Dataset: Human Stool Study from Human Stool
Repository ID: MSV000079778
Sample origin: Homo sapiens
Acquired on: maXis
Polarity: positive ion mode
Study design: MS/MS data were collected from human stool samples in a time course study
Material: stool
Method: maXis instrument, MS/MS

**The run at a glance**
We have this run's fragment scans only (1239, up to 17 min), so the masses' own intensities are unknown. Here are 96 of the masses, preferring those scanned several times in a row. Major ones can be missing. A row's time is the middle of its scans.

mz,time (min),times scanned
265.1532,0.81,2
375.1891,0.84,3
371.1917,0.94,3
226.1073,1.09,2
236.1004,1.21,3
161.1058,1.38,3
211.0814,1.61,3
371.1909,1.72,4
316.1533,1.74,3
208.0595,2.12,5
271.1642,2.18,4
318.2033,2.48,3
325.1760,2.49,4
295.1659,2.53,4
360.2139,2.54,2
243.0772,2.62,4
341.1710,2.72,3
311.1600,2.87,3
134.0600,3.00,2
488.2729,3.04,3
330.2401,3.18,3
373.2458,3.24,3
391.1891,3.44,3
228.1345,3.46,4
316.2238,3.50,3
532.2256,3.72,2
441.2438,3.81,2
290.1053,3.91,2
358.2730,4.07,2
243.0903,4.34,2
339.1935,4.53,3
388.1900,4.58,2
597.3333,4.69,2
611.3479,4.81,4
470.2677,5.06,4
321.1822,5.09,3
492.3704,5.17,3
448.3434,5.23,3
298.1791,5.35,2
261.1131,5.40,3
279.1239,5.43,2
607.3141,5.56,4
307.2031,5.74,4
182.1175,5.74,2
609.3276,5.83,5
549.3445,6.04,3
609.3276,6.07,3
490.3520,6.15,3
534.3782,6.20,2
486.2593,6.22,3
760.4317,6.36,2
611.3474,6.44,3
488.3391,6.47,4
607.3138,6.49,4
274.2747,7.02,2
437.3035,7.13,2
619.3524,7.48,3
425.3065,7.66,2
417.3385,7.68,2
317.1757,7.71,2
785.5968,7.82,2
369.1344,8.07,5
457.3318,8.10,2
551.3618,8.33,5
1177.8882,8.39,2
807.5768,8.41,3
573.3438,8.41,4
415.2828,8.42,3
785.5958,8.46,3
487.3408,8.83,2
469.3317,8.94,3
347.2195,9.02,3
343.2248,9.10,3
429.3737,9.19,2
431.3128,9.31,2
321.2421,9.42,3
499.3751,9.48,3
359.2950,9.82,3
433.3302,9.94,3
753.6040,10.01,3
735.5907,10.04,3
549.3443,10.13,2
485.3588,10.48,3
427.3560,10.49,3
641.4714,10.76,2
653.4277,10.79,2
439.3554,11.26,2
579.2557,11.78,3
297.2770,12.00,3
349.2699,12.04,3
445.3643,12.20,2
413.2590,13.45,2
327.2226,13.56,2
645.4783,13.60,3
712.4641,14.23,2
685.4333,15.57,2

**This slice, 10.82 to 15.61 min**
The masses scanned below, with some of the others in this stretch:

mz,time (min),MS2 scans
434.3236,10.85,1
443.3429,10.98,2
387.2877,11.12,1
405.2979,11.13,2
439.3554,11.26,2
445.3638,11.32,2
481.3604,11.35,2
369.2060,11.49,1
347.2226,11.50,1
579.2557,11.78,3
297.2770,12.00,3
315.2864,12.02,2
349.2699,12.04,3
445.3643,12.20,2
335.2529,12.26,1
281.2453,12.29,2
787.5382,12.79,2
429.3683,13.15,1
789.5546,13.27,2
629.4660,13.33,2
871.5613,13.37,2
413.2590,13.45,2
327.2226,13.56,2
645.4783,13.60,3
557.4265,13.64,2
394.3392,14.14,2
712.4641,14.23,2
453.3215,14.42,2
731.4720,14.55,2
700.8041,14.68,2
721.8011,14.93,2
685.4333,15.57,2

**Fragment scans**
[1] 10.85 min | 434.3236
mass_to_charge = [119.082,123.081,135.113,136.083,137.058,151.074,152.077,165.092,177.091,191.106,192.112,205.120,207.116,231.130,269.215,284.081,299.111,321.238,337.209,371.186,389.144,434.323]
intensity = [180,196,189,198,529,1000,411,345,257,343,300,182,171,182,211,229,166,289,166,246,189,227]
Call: Best ion formula, uncertain: C26H44NO4+. This scan alone may not settle the call.

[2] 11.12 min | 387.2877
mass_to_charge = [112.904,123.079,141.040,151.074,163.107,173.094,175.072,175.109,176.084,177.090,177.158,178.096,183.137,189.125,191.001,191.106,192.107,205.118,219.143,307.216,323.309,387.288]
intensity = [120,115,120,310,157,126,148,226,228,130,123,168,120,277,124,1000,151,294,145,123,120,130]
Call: Best ion formula, uncertain: C25H39O3+. This scan alone may not settle the call. Some main peaks are unassigned, so the spectrum may be mixed.

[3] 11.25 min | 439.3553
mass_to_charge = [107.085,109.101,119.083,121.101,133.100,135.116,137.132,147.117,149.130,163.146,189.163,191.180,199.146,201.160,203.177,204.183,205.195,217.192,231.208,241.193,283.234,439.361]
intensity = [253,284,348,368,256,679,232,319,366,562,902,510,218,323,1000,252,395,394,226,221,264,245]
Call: Ion formula C30H47O2+; adduct and structure open. This scan alone may not settle the call.
Peak assignments: 439.361 precursor; 241.193 C18H25+; 231.208 C17H27+; 205.195 C15H25+; 203.177 C15H23+; 199.146 C15H19+; 191.180 C14H23+; 189.163 C14H21+; 163.146 C12H19+; 147.117 C11H15+; 137.132 C10H17+; 135.116 C10H15+; 133.100 C10H13+; 121.101 C9H13+; 109.101 C8H13+; 107.085 C8H11+

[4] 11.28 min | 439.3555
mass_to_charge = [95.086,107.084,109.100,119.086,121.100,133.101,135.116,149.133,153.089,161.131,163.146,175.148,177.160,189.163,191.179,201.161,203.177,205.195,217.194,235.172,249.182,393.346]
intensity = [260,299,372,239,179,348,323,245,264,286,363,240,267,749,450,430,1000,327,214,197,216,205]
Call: Ion formula C30H47O2+; adduct and structure open. This scan alone may not settle the call.
Possible structures for C30H48O3 [M+H-H2O]+ (probability): Betulinic Acid, C=C(C)C1CCC2(C(=O)O)CCC3(C)C(CCC4C5(C)CCC(O)C(C)(C)C5CCC43C)C12 0.16; Oleanolic acid, CC1(C)CCC2(C(=O)O)CCC3(C)C(=CCC4C5(C)CCC(O)C(C)(C)C5CCC43C)C2C1 0.06; C=C1C(C)CCC2(C(=O)O)CCC3(C)C(CCC4C5(C)CCC(O)C(C)(C)C5CCC43C)C12 0.03; Maprounic acid, CC1(C)CCC2(C(=O)O)CC=C3C(C)(CCC4C3(C)CCC3C(C)(C)C(O)CCC43C)C2C1 0.03; something else 0.72
Peak assignments: 249.182 C16H25O2+; 217.194 C16H25+; 205.195 C15H25+; 203.177 C15H23+; 201.161 C15H21+; 191.179 C14H23+; 189.163 C14H21+; 175.148 C13H19+; 163.146 C12H19+; 161.131 C12H17+; 149.133 C11H17+; 135.116 C10H15+; 133.101 C10H13+; 121.100 C9H13+; 119.086 C9H11+; 109.100 C8H13+; 107.084 C8H11+; 95.086 C7H11+

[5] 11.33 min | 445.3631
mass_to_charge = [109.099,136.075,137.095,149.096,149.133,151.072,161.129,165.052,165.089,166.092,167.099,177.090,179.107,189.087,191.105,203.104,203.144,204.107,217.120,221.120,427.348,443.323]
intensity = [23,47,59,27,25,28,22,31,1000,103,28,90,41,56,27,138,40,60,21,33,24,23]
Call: Best ion formula, uncertain: C29H49O3+. Class: Prenol lipids.
Peak assignments: 203.144 C14H19O+; 203.104 C13H15O2+; 179.107 C11H15O2+; 177.090 C11H13O2+; 165.089 C10H13O2+; 137.095 C9H13O+

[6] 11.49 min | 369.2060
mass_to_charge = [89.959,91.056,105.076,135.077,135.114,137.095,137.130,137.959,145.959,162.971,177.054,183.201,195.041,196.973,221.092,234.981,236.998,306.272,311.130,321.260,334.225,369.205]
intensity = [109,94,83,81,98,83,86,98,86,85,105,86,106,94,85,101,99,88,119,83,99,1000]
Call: Best ion formula, uncertain: C18H34NaO4S+. This ion alone may not settle the call.

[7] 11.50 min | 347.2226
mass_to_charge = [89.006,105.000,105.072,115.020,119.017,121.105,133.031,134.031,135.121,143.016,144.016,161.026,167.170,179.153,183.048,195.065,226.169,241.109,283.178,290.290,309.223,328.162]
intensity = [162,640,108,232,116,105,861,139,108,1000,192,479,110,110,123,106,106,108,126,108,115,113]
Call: Best ion formula, uncertain: C18H35O4S+. This scan alone may not settle the call.
Peak assignments: 183.048 C9H11O2S+; 161.026 C6H9O3S+; 143.016 C6H7O2S+; 133.031 C5H9O2S+; 119.017 C4H7O2S+; 115.020 C5H7OS+; 105.000 C3H5O2S+; 89.006 C3H5OS+

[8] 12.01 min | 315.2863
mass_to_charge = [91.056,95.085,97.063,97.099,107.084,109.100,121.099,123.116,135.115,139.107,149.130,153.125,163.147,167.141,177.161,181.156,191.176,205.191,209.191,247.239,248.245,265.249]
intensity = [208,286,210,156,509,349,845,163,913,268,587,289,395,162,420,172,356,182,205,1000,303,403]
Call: Ion C19H39O3+, likely [M+H]+ of C19H38O3; structure open.
Peak assignments: 265.249 C18H33O+; 247.239 C18H31+; 163.147 C12H19+; 135.115 C10H15+; 123.116 C9H15+; 109.100 C8H13+; 107.084 C8H11+; 97.063 C6H9O+; 95.085 C7H11+; 91.056 C7H7+

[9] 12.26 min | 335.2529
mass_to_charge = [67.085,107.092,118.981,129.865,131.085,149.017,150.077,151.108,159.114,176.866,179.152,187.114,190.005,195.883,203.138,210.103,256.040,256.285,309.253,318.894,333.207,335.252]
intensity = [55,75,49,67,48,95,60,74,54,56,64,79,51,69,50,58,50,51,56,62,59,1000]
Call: Best ion formula, uncertain: C19H36NaO3+. This ion alone may not settle the call.

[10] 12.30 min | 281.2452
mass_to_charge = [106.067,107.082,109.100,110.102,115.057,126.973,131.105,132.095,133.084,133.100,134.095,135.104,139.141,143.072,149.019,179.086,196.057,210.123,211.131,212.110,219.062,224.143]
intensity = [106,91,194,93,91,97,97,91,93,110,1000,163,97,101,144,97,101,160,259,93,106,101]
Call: Best ion formula, uncertain: C18H33O2+. This scan alone may not settle the call. Some main peaks are unassigned, so the spectrum may be mixed.

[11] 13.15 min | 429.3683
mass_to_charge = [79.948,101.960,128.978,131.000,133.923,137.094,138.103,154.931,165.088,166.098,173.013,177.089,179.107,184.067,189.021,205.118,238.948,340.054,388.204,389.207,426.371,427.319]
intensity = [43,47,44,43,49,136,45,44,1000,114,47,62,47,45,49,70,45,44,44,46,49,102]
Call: Best ion formula, uncertain: C29H49O2+. Some main peaks are unassigned, so the spectrum may be mixed.

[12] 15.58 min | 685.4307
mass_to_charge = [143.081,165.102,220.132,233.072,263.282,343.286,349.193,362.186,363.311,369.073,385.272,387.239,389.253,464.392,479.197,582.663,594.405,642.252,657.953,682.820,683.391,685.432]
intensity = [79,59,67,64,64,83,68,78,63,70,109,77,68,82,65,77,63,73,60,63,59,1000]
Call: Best ion formula, uncertain: C42H63NaO4P+. This ion alone may not settle the call.

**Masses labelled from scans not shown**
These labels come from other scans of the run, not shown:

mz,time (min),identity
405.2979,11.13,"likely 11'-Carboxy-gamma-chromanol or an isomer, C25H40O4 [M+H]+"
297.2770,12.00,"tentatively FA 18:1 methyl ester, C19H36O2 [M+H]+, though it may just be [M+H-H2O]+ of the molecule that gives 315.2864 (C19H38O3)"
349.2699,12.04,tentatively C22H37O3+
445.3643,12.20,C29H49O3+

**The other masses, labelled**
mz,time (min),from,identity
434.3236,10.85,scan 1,tentatively C26H44NO4+
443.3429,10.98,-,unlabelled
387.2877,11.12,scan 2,tentatively C25H39O3+ (the spectrum may be mixed)
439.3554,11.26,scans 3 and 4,probably C30H47O2+
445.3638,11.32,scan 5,tentatively C29H49O3+
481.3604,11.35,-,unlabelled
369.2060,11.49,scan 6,tentatively C18H34NaO4S+
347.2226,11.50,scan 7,tentatively C18H35O4S+
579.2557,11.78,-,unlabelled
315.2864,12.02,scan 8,probably C19H38O3 [M+H]+
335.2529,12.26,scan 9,tentatively C19H36NaO3+
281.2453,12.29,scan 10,tentatively C18H33O2+ (the spectrum may be mixed)
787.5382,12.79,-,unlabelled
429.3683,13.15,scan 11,tentatively C29H49O2+ (the spectrum may be mixed)
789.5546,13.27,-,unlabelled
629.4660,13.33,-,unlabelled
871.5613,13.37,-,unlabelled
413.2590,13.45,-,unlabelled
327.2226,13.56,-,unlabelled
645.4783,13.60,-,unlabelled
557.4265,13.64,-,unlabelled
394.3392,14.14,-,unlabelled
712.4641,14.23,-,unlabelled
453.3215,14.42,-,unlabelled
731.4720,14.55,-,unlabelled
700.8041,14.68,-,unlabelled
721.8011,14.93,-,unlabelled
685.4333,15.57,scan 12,tentatively C42H63NaO4P+